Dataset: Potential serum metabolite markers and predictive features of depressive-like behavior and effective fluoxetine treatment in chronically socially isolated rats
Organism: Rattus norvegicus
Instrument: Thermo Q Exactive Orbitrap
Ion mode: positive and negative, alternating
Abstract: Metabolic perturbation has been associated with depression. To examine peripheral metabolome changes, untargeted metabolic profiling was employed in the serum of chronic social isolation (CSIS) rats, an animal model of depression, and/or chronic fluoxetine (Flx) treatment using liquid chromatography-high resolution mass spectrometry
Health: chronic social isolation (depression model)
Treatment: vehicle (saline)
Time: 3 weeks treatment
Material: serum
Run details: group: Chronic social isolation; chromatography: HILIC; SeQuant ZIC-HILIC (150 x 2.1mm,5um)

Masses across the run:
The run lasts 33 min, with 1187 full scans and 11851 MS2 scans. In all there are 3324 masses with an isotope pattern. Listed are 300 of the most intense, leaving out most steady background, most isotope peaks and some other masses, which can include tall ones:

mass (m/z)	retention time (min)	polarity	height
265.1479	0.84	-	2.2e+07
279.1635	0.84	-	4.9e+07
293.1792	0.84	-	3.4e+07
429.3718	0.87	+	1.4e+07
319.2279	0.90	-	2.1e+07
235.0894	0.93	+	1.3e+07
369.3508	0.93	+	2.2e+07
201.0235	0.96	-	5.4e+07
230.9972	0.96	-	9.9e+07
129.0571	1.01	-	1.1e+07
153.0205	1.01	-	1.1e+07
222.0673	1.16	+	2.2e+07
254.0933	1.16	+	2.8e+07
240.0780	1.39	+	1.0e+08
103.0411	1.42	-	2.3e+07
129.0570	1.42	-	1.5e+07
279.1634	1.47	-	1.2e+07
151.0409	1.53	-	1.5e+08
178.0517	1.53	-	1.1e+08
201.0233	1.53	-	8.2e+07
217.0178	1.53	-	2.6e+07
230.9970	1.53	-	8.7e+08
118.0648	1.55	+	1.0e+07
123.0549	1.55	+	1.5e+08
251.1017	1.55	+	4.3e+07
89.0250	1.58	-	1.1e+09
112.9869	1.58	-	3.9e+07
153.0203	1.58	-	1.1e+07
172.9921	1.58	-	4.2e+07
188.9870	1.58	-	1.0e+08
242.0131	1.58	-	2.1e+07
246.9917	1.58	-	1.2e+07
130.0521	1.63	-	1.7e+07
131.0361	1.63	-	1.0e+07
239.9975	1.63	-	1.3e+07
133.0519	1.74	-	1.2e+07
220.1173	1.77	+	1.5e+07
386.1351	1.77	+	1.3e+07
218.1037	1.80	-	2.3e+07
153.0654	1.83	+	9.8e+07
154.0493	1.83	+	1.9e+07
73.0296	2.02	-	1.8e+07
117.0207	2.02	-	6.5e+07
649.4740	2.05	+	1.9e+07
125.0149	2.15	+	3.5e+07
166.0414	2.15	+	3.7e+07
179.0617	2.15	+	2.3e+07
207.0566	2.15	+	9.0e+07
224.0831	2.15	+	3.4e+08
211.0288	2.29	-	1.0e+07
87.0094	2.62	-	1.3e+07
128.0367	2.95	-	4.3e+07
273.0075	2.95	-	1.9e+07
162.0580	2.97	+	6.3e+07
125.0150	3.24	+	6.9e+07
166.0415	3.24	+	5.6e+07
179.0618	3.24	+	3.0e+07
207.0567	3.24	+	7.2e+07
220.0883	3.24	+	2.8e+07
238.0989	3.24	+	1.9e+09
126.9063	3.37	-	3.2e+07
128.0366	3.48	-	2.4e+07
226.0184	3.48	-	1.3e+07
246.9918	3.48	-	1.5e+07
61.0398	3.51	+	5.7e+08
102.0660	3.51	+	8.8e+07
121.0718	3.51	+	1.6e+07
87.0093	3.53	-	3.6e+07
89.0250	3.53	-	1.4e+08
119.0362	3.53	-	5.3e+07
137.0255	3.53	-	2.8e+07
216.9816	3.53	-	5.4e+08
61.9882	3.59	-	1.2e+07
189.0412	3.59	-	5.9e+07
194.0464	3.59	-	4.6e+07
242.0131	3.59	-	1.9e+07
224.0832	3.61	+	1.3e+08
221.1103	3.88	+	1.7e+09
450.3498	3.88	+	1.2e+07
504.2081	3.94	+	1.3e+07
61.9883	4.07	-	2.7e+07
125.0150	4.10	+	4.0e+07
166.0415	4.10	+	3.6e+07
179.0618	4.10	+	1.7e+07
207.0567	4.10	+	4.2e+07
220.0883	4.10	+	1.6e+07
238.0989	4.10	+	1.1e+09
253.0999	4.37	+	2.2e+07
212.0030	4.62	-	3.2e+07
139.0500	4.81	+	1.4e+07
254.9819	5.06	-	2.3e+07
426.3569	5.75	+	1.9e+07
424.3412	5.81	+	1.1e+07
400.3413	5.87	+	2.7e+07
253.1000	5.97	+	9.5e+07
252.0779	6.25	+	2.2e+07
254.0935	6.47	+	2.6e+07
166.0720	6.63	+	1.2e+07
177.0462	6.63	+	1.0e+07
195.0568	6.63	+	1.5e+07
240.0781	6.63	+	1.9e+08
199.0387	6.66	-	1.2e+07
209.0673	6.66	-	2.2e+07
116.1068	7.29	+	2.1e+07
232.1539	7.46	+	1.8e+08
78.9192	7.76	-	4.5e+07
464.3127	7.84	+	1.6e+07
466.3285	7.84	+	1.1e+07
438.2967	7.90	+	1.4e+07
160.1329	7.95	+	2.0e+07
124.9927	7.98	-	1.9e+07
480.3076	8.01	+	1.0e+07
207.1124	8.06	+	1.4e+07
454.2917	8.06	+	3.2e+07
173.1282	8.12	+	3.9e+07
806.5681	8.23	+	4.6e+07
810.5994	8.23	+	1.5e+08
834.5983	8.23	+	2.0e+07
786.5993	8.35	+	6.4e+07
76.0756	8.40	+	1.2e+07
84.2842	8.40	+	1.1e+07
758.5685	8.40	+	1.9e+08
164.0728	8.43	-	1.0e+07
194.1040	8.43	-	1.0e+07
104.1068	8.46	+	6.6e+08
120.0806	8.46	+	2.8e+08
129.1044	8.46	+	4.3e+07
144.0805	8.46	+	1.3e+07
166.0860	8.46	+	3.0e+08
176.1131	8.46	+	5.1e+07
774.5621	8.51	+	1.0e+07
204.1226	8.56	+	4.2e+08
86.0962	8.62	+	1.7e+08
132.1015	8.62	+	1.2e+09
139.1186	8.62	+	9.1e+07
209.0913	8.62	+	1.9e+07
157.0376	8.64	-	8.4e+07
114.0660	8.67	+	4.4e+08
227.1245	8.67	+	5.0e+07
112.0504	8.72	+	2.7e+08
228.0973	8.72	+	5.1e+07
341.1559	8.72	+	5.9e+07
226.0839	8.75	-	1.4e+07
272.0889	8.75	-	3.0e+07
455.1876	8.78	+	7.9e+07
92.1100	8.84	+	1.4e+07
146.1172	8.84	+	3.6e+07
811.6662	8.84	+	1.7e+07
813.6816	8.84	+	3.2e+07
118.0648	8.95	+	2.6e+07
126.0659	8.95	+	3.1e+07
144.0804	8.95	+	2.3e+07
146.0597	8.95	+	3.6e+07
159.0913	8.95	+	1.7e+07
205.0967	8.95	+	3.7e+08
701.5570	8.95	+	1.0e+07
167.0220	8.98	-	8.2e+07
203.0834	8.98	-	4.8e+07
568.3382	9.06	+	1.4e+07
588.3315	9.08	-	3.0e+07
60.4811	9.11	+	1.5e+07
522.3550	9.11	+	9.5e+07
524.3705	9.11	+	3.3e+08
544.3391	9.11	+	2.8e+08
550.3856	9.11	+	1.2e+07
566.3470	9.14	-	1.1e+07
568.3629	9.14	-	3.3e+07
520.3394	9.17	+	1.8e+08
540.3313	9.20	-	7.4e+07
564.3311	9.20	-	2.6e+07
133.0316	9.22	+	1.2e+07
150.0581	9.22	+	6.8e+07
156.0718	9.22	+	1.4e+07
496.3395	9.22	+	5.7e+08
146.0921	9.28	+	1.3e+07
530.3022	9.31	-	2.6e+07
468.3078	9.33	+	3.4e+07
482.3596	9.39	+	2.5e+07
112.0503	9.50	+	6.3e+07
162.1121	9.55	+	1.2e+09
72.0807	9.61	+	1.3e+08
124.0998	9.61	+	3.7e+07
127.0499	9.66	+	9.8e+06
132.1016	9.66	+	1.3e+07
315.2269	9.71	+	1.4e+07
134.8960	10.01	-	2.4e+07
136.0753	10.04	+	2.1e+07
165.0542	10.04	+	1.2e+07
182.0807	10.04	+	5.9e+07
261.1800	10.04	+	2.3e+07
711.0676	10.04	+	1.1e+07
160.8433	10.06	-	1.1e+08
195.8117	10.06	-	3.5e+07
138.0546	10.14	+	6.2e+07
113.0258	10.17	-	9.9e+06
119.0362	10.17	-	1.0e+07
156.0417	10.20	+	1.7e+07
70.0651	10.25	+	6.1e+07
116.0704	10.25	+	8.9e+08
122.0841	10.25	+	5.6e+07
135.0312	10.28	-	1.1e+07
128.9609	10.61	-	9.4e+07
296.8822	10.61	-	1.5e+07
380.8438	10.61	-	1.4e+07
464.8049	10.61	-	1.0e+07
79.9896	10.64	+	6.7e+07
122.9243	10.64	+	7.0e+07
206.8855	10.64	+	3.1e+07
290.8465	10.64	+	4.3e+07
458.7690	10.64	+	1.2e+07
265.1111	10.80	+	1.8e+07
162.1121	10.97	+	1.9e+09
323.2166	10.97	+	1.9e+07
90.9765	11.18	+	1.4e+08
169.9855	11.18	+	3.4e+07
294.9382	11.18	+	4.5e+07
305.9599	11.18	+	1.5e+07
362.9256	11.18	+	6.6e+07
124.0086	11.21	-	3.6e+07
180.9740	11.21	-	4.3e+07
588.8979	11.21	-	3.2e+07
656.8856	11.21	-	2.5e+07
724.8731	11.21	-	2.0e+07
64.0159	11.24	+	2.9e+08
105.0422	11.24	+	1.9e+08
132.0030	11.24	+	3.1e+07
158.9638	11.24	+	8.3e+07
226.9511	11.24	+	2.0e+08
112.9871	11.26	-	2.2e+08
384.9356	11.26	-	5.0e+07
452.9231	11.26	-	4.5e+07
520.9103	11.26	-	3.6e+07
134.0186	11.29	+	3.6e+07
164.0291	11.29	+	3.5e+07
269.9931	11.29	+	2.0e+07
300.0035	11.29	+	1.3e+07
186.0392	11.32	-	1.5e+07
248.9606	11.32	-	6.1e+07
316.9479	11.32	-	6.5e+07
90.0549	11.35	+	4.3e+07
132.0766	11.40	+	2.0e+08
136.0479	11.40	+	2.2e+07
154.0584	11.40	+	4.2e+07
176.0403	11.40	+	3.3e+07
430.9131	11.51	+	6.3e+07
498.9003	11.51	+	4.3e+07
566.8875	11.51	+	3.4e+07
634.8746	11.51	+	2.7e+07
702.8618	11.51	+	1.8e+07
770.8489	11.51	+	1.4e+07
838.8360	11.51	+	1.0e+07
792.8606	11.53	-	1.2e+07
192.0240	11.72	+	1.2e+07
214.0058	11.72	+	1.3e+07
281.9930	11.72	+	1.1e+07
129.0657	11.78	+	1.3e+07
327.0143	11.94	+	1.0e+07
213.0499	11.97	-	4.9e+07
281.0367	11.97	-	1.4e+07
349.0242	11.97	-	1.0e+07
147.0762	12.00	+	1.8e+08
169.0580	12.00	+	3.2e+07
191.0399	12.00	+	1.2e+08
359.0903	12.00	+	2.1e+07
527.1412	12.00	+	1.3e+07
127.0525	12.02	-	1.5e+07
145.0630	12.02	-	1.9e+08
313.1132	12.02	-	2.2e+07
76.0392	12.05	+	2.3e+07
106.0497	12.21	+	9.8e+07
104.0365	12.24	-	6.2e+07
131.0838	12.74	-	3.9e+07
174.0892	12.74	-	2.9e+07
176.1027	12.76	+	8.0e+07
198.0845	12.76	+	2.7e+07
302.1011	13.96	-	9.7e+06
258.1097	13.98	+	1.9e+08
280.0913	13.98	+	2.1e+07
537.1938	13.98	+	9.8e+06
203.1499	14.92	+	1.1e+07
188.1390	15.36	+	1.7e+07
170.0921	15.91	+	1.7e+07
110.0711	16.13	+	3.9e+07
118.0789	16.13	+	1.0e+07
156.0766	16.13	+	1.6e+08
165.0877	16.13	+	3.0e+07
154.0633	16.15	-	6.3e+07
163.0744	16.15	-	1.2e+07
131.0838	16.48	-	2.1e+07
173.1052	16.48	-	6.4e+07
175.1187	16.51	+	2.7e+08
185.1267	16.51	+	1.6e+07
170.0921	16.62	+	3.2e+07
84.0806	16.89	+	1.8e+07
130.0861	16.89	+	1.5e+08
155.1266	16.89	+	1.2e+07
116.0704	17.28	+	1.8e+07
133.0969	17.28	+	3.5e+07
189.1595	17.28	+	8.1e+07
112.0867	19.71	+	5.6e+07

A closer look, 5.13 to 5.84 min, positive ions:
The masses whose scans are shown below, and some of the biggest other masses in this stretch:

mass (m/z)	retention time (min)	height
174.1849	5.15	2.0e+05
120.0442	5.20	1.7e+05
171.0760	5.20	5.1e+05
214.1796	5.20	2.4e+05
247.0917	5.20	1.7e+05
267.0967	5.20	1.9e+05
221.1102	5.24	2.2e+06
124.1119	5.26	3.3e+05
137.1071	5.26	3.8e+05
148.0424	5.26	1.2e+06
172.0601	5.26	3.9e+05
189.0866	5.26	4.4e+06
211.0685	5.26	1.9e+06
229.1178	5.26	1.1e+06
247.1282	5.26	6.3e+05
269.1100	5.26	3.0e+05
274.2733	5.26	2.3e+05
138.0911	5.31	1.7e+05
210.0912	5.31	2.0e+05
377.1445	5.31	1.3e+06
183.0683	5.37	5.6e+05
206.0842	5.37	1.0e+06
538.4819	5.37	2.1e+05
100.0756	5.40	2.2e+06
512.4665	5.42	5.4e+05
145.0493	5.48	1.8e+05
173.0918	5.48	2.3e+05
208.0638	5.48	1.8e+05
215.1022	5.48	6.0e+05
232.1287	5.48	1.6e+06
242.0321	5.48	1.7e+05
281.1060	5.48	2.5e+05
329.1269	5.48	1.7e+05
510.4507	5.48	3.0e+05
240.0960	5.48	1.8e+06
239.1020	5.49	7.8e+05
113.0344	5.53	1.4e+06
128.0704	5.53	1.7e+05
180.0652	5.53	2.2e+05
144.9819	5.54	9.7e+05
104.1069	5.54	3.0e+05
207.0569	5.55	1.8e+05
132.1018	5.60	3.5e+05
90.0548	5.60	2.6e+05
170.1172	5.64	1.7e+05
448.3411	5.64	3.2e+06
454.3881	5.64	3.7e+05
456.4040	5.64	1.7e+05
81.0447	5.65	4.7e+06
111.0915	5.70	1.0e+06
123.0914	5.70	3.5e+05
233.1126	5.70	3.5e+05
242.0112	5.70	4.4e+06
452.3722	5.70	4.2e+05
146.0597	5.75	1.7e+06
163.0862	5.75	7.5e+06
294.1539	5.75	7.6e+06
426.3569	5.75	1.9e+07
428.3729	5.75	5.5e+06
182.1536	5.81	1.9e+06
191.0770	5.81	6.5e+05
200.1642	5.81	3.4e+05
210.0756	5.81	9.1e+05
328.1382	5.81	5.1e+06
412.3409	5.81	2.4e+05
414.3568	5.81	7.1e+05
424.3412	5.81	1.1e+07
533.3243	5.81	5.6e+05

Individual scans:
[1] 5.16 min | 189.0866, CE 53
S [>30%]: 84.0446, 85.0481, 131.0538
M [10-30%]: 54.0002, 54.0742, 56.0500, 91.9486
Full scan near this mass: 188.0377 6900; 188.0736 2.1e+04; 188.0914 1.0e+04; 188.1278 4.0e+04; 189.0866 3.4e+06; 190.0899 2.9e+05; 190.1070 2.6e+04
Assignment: Ion formula C7H13N2O4+; adduct and structure open.

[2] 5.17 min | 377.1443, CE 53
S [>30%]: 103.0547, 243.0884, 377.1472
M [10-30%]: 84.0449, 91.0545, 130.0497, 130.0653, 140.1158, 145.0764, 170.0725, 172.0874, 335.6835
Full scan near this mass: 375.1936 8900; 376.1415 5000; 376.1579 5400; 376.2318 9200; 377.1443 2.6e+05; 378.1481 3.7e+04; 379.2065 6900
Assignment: [M+H]+ of C17H20N4O6, probably Riboflavin, Cc1cc2nc3c(=O)[nH]c(=O)nc-3n(CC(O)C(O)C(O)CO)c2cc1C. Confidence 0.75. Likely class: Pteridines and derivatives.
Candidates for C17H20N4O6 [M+H]+, with the chance of each: Riboflavin, Cc1cc2nc3c(=O)[nH]c(=O)nc-3n(CC(O)C(O)C(O)CO)c2cc1C: 0.75 | Cc1cc2nc(-c3nnco3)c(=O)n(CC(O)C(O)C(O)CO)c2cc1C: 0.08 | Cc1cc2nc3[nH]c(=O)n(CC(O)C(O)C(O)CO)c(=O)c3nc2cc1C: 0.05 | something else: 0.12
Peak formulas, by exact mass: 377.1472 = precursor | 243.0884 = C12H11N4O2+ from *n1c2nc(=O)[nH]c(=O)c-2nc2cc(C)c(C)cc21 | 172.0874 = C10H10N3+ | 170.0725 = C10H8N3+ | 145.0764 = C9H9N2+ | 130.0653 = C9H8N+ | 130.0497 = C5H8NO3+ | 103.0547 = C8H7+ | 91.0545 = C7H7+ | 84.0449 = C4H6NO+

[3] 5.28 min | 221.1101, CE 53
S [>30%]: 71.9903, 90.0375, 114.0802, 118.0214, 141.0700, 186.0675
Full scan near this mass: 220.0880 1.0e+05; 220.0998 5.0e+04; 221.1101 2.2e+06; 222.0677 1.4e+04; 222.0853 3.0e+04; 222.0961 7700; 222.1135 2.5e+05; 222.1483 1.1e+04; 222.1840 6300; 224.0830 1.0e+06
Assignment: [M+H]+ of C12H16N2S; best candidate, uncertain: Xylazine, Cc1cccc(C)c1NC1=NCCCS1. Confidence 0.64. Likely class: Benzene and substituted derivatives.
Candidates for C12H16N2S [M+H]+, with the chance of each: Xylazine, Cc1cccc(C)c1NC1=NCCCS1: 0.64 | something else: 0.36
Peak formulas, by exact mass: 141.0700 = C11H9+ | 90.0375 = C3H8NS+ | 71.9903 = C2H2NS+

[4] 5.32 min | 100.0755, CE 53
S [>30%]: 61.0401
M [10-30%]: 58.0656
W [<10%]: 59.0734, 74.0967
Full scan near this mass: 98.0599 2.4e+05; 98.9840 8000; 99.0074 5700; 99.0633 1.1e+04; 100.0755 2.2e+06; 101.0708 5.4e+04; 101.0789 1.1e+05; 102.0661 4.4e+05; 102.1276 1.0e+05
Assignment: Ion formula C5H10NO+; adduct and structure open. May be an in-source fragment. Much of the strong signal is not assigned to this ion.

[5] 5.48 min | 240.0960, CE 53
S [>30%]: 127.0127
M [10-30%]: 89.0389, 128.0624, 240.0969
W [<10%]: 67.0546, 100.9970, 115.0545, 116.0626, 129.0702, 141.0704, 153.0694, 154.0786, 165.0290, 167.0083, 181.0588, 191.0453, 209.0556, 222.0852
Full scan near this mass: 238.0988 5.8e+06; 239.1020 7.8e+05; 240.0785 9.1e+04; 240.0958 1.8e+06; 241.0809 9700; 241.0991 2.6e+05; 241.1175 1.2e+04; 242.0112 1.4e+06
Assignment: Ion formula C13H17ClNO+; adduct and structure open. What was isolated is the M+2 isotope of that ion.

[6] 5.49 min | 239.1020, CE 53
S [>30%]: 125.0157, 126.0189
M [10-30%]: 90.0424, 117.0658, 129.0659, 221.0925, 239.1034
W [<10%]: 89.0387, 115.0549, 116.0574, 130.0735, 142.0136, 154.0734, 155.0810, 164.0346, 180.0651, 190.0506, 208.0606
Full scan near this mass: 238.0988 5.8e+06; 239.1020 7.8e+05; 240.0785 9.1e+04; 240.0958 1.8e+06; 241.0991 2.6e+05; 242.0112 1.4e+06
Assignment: Ion formula C13H17ClNO+; adduct and structure open. What was isolated is the M+1 isotope of that ion.

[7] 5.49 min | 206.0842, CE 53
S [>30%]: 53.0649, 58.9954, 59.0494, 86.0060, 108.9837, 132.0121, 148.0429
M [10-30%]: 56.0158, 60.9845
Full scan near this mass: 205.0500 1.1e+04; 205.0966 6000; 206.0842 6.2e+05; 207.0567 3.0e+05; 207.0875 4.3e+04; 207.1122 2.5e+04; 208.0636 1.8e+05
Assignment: Ion formula probably C8H16NO3S+. Confidence 0.87.
Peak formulas, by exact mass: 148.0429 = C5H10NO2S+ loss of C3H6O | 132.0121 = C4H6NO2S+ loss of C4H10O | 86.0060 = C3H4NS+ | 59.0494 = C3H7O+ | 58.9954 = C2H3S+

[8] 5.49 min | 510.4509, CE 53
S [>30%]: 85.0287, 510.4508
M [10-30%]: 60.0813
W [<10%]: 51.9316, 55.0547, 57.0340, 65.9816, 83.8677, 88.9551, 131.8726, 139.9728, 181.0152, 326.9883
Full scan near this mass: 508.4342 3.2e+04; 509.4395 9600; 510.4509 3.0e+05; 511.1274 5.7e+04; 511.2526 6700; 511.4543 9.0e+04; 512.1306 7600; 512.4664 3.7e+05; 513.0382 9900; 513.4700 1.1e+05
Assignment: Ion formula C31H60NO4+; adduct and structure open. Confidence 0.97. Likely class: Fatty Acyls. A better scan would help confirm this.
Peak formulas, by exact mass: 510.4508 = precursor | 85.0287 = C4H5O2+ | 60.0813 = C3H10N+ | 57.0340 = C3H5O+ | 55.0547 = C4H7+

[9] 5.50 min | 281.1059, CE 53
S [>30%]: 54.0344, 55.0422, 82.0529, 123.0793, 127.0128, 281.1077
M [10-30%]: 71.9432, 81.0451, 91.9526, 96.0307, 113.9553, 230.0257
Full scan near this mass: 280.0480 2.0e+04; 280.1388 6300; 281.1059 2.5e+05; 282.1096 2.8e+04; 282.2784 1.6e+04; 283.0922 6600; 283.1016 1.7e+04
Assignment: Likely formula C12H16N4O2S ([M+H]+, ion C12H17N4O2S+). Confidence 0.72.
Candidates for C12H16N4O2S [M+H]+, with the chance of each: Cc1ncc(Cn2c(C)c(CCO)sc2=O)c(N)n1: 0.50 | something else: 0.50
Peak formulas, by exact mass: 281.1077 = precursor | 123.0793 = C6H9N3+• | 81.0451 = C4H5N2+ | 54.0344 = C3H4N+

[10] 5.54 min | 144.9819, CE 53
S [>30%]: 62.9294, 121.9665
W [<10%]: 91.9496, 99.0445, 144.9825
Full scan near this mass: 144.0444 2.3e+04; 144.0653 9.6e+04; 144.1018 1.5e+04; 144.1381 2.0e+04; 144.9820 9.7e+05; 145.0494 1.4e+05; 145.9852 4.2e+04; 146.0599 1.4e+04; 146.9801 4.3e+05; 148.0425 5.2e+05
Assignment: Reads as inorganic or metal-containing ion. Confidence 0.80.

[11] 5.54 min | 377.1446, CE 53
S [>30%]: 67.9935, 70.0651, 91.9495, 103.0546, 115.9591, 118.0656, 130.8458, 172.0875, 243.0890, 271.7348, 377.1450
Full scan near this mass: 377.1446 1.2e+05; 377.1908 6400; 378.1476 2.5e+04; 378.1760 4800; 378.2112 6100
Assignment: Ion formula probably C17H21N4O6+. Confidence 0.72. Likely class: Pteridines and derivatives.
Peak formulas, by exact mass: 377.1450 = precursor | 243.0890 = C12H11N4O2+ | 172.0875 = C10H10N3+ | 118.0656 = C8H8N+ | 103.0546 = C8H7+ | 70.0651 = C4H8N+

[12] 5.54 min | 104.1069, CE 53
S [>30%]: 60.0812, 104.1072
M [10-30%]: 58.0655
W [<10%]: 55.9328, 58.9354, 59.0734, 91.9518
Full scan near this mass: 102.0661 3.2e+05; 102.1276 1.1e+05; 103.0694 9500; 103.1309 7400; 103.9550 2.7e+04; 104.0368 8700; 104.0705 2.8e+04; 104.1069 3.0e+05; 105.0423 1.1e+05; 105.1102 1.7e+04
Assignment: Tentatively Choline, C[N+](C)(C)CCO or a related isomer (C5H14NO, [M]+). Confidence 0.61. Likely class: Organonitrogen compounds.
Candidates for C5H14NO [M]+, with the chance of each: Choline, C[N+](C)(C)CCO: 0.46 | something else: 0.54
Peak formulas, by exact mass: 104.1072 = precursor | 60.0812 = C3H10N+ loss of C2H4O | 58.0655 = C3H8N+ loss of C2H6O

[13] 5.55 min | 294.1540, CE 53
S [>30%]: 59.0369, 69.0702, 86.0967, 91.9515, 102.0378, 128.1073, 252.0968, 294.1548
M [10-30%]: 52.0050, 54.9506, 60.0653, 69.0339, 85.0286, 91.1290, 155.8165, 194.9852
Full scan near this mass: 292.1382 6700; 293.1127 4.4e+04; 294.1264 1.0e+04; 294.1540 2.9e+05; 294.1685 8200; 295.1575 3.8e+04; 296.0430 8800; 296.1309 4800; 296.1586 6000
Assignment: Ion formula probably C12H24NO7+. A better scan would help confirm this. Confidence 0.77.
Peak formulas, by exact mass: 294.1548 = precursor | 128.1073 = C7H14NO+ | 86.0967 = C5H12N+ | 85.0286 = C4H5O2+ | 69.0702 = C5H9+ | 69.0339 = C4H5O+

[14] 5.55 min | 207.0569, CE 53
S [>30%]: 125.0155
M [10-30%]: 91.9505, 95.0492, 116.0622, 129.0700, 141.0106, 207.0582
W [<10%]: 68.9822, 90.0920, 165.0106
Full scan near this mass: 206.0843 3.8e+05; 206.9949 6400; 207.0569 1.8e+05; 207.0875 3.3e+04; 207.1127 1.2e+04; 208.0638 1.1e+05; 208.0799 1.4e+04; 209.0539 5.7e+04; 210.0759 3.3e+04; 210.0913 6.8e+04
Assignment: Ion formula C12H12ClO+; adduct and structure open. A better scan would help confirm this. Confidence 0.97.
Candidates for C12H13ClO2 [M+H-H2O]+, with the chance of each: 2-(2-chlorophenyl)-2-hydroxycyclohexan-1-one, O=C1CCCCC1(O)c1ccccc1Cl: 0.14 | something else: 0.86
Peak formulas, by exact mass: 207.0582 = precursor | 165.0106 = C9H6ClO+ loss of C3H6 | 141.0106 = C7H6ClO+ loss of C5H6 | 129.0700 = C10H9+ loss of C2H3ClO | 125.0155 = C7H6Cl+ loss of C5H6O | 116.0622 = C9H8+• | 95.0492 = C6H7O+

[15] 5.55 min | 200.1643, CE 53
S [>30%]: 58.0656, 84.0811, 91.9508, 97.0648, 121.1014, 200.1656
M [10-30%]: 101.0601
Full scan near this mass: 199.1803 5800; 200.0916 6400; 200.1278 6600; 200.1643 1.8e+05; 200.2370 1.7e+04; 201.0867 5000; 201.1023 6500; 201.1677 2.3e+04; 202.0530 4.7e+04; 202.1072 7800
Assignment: Ion formula probably C11H22NO2+. Confidence 0.86.
Peak formulas, by exact mass: 200.1656 = precursor | 121.1014 = C9H13+ | 101.0601 = C5H9O2+ loss of C6H13N | 97.0648 = C6H9O+ | 84.0811 = C5H10N+ | 58.0656 = C3H8N+

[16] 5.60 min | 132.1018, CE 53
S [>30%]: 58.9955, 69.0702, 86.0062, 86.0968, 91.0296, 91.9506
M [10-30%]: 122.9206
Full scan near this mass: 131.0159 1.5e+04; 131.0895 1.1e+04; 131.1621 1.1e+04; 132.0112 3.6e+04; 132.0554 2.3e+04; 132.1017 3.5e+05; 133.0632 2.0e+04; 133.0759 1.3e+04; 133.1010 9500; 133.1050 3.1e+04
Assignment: Likely formula C6H13NO2 ([M+H]+, ion C6H14NO2+). Much of the strong signal is not assigned to this ion.

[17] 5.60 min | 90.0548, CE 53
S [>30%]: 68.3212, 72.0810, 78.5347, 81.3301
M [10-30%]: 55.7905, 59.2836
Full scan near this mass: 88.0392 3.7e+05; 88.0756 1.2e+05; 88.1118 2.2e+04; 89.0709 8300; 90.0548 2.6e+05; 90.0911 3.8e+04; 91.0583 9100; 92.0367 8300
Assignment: Ion formula C3H8NO2+; adduct and structure open. A better scan would help confirm this. Much of the strong signal is not assigned to this ion.

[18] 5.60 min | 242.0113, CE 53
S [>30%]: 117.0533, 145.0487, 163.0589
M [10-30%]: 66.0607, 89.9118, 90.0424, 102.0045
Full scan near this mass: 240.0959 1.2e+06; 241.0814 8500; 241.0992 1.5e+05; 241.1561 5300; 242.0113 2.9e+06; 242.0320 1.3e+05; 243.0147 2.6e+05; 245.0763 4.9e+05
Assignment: Ion formula probably C9H8NO5S+. A better scan would help confirm this. Much of the strong signal is not assigned to this ion.

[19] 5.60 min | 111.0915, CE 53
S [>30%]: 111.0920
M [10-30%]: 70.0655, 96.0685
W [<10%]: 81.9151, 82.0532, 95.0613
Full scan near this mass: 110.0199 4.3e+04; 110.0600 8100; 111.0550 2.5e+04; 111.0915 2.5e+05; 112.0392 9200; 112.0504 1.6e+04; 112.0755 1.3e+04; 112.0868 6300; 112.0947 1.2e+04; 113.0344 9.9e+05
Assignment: Ion formula C6H11N2+; adduct and structure open. Confidence 1.00.
Peak formulas, by exact mass: 111.0920 = precursor | 95.0613 = C5H7N2+ loss of CH4 | 70.0655 = C4H8N+ loss of C2H3N

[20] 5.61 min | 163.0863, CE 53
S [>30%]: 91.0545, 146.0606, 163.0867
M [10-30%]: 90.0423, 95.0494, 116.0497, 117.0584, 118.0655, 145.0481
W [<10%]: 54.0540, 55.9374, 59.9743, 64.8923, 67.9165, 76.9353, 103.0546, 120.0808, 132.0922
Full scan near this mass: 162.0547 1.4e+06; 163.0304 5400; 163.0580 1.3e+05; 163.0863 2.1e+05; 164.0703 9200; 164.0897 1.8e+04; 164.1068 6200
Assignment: Ion formula C9H11N2O+; adduct and structure open. Confidence 1.00.
Peak formulas, by exact mass: 163.0867 = precursor | 146.0606 = C9H8NO+ loss of NH3 | 120.0808 = C8H10N+ loss of HNCO | 118.0655 = C8H8N+ loss of CH3NO | 117.0584 = C8H7N+• | 116.0497 = C8H6N+ loss of CH5NO | 103.0546 = C8H7+ loss of CH4N2O | 95.0494 = C6H7O+ loss of C3H4N2 | 91.0545 = C7H7+ loss of C2H4N2O

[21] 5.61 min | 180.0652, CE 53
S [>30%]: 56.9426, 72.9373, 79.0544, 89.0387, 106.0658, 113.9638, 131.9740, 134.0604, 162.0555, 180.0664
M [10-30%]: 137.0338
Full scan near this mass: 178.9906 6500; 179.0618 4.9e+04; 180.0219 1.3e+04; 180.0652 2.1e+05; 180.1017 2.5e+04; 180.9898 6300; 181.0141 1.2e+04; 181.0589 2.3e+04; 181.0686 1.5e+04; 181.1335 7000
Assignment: Likely formula C9H9NO3 ([M+H]+, ion C9H10NO3+).

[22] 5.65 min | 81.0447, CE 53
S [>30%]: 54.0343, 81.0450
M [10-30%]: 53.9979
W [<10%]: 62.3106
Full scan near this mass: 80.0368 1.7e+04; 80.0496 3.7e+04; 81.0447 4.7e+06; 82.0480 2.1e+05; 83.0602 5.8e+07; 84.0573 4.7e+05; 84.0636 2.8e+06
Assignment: Likely formula C4H4N2 ([M+H]+, ion C4H5N2+). Confidence 0.88.
Candidates for C4H4N2 [M+H]+, with the chance of each: Pyrimidine, c1cncnc1: 0.29 | Pyridazine, c1ccnnc1: 0.07 | Pyrazine, c1cnccn1: 0.07 | something else: 0.57
Peak formulas, by exact mass: 81.0450 = precursor | 54.0343 = C3H4N+ loss of HCN

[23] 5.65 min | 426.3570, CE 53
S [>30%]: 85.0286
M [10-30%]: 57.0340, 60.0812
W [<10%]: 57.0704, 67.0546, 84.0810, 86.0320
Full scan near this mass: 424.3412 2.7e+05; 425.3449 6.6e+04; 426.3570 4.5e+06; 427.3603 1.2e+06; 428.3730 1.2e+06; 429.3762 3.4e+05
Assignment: Ion formula C25H48NO4+; adduct and structure open. Confidence 1.00. Likely class: Fatty Acyls.
Peak formulas, by exact mass: 85.0286 = C4H5O2+ | 84.0810 = C5H10N+ | 60.0812 = C3H10N+ | 57.0704 = C4H9+ | 57.0340 = C3H5O+

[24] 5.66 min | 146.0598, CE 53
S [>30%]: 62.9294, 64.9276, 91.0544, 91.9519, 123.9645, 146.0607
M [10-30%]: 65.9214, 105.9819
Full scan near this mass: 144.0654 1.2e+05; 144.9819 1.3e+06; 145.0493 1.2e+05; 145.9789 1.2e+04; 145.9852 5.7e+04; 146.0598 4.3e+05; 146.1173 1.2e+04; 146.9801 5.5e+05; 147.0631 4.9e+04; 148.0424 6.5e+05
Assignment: Ion formula C9H8NO+; adduct and structure open. A better scan would help confirm this. Much of the strong signal is not assigned to this ion.

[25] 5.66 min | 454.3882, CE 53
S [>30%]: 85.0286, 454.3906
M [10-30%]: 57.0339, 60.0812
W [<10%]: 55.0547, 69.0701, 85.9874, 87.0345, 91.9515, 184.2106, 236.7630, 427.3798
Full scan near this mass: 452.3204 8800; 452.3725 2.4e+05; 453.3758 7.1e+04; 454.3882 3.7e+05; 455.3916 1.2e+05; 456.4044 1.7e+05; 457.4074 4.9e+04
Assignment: Ion formula C27H52NO4+; adduct and structure open. Confidence 1.00. Likely class: Fatty Acyls.
Peak formulas, by exact mass: 454.3906 = precursor | 427.3798 = C26H51O4+ loss of HCN | 85.0286 = C4H5O2+ | 69.0701 = C5H9+ | 60.0812 = C3H10N+ | 57.0339 = C3H5O+ | 55.0547 = C4H7+

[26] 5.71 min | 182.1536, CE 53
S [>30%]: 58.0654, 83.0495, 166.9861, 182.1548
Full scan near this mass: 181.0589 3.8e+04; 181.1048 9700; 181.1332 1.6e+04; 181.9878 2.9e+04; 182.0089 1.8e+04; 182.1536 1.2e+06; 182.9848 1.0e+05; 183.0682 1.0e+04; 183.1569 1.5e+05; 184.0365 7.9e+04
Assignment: Ion formula C11H20NO+; adduct and structure open. Confidence 0.99.
Candidates for C11H20NO [M]+, with the chance of each: CC(C)=CC(=O)C1CCC[N+]1(C)C (in silico): 0.10 | something else: 0.90
Peak formulas, by exact mass: 182.1548 = precursor | 83.0495 = C5H7O+ loss of C6H13N | 58.0654 = C3H8N+

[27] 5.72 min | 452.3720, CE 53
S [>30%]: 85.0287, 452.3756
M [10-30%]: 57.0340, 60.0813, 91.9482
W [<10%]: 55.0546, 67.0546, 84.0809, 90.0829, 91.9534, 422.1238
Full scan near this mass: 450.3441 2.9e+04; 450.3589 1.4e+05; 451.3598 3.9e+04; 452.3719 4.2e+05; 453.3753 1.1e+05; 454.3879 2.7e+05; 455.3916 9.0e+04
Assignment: Ion formula C27H50NO4+; adduct and structure open. Confidence 1.00. Likely class: Fatty Acyls.
Peak formulas, by exact mass: 452.3756 = precursor | 85.0287 = C4H5O2+ | 84.0809 = C5H10N+ | 67.0546 = C5H7+ | 60.0813 = C3H10N+ | 57.0340 = C3H5O+ | 55.0546 = C4H7+

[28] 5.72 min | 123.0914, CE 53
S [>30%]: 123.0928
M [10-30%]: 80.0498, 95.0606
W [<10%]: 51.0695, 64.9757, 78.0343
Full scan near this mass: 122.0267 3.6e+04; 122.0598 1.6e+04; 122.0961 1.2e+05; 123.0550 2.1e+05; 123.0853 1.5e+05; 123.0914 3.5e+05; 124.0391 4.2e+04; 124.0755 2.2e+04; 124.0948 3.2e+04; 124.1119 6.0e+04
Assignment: Likely formula C7H10N2 ([M+H]+, ion C7H11N2+). Confidence 0.80. The spectrum may be mixed.
Candidates for C7H10N2 [M+H]+, with the chance of each: 2-ethyl-5-methylpyrazine, CCc1cnc(C)cn1: 0.41 | 1-ethyl-6-methylidenepyrimidine, C=C1C=CN=CN1CC: 0.05 | 1-ethyl-1,3-diazepine, CCN1C=CC=CN=C1: 0.04 | something else: 0.50
Peak formulas, by exact mass: 123.0928 = precursor | 95.0606 = C5H7N2+ loss of C2H4 | 80.0498 = C5H6N+ loss of C2H5N | 78.0343 = C5H4N+ loss of C2H7N

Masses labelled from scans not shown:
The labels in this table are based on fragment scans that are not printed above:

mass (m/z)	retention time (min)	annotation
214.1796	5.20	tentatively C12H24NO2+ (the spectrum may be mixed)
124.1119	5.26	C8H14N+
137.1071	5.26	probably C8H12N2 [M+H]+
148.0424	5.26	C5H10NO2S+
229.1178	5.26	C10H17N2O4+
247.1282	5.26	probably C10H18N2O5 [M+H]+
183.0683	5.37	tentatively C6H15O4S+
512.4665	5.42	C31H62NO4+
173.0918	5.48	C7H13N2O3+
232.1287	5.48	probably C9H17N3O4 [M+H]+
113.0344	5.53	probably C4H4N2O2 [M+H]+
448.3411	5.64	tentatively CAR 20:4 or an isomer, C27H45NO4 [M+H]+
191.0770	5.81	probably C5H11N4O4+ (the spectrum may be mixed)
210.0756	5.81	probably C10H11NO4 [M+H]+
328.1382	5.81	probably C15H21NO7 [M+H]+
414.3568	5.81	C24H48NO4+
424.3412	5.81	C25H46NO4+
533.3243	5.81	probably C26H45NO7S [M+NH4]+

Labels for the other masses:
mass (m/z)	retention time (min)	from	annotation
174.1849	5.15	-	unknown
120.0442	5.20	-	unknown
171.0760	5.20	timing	probably [M+H-H2O]+ of the molecule that gives 189.0866 (C7H12N2O4)
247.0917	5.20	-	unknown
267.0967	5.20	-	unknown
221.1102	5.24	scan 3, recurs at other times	tentatively Xylazine, C12H16N2S [M+H]+ (perhaps background, or a peak's tail)
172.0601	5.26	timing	probably [M+H-NH3]+ of the molecule that gives 189.0866 (C7H12N2O4)
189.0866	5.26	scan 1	probably C7H13N2O4+, which with 211.0685, 171.0760 and 172.0601 fits [M+H]+ of C7H12N2O4
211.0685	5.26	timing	probably [M+Na]+ of the molecule that gives 189.0866 (C7H12N2O4)
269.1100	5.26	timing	probably [M+Na]+ of the molecule that gives 247.1282 (C10H18N2O5)
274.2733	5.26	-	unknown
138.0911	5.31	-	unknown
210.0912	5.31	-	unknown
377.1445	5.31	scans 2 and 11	likely Riboflavin, C17H20N4O6 [M+H]+
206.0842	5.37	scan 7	tentatively C8H16NO3S+
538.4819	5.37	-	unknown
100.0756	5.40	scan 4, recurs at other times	probably C5H10NO+ (the spectrum may be mixed) (perhaps background, or a peak's tail)
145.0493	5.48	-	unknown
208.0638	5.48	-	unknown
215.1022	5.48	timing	probably [M+H-NH3]+ of the molecule that gives 232.1287 (C9H17N3O4)
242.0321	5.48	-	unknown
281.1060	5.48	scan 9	probably C12H16N4O2S [M+H]+
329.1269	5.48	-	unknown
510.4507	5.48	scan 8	probably C31H60NO4+
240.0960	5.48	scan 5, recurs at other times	perhaps an isotope peak of C13H17ClNO+ (perhaps background, or a peak's tail)
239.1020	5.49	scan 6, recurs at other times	perhaps an isotope peak of C13H17ClNO+ (perhaps background, or a peak's tail)
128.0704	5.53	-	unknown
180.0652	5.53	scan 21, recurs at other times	probably C9H9NO3 [M+H]+ (perhaps background, or a peak's tail)
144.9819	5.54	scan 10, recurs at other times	probably an inorganic or metal-containing ion (perhaps background, or a peak's tail)
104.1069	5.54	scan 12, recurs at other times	tentatively Choline or an isomer, C5H14NO [M]+ (perhaps background, or a peak's tail)
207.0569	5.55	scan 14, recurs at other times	probably C12H12ClO+ (perhaps background, or a peak's tail)
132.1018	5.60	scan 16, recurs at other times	probably C6H13NO2 [M+H]+ (the spectrum may be mixed) (perhaps background, or a peak's tail)
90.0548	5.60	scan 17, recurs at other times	probably C3H8NO2+ (the spectrum may be mixed) (perhaps background, or a peak's tail)
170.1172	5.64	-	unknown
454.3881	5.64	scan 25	C27H52NO4+
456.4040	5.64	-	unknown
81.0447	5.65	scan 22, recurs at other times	probably C4H4N2 [M+H]+ (perhaps background, or a peak's tail)
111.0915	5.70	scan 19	C6H11N2+
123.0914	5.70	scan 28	probably C7H10N2 [M+H]+ (the spectrum may be mixed)
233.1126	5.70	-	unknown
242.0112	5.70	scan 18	tentatively C9H8NO5S+ (the spectrum may be mixed)
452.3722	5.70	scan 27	C27H50NO4+
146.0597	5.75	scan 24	probably C9H8NO+ (the spectrum may be mixed)
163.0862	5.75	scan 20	C9H11N2O+
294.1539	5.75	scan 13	tentatively C12H24NO7+
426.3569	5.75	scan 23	C25H48NO4+
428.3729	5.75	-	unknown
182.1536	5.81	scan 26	C11H20NO+
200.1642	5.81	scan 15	tentatively C11H22NO2+
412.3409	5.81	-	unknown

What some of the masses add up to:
- At 5.26 min, 2 masses probably come from one molecule, C10H18N2O5: 247.1282 [M+H]+ and 269.1100 [M+Na]+.
- At 5.26 min, 4 masses probably come from one molecule, C7H12N2O4: 189.0866 [M+H]+, 211.0685 [M+Na]+, 171.0760 [M+H-H2O]+ and 172.0601 [M+H-NH3]+.
- At 5.48 min, 2 masses probably come from one molecule, C9H17N3O4: 232.1287 [M+H]+ and 215.1022 [M+H-NH3]+.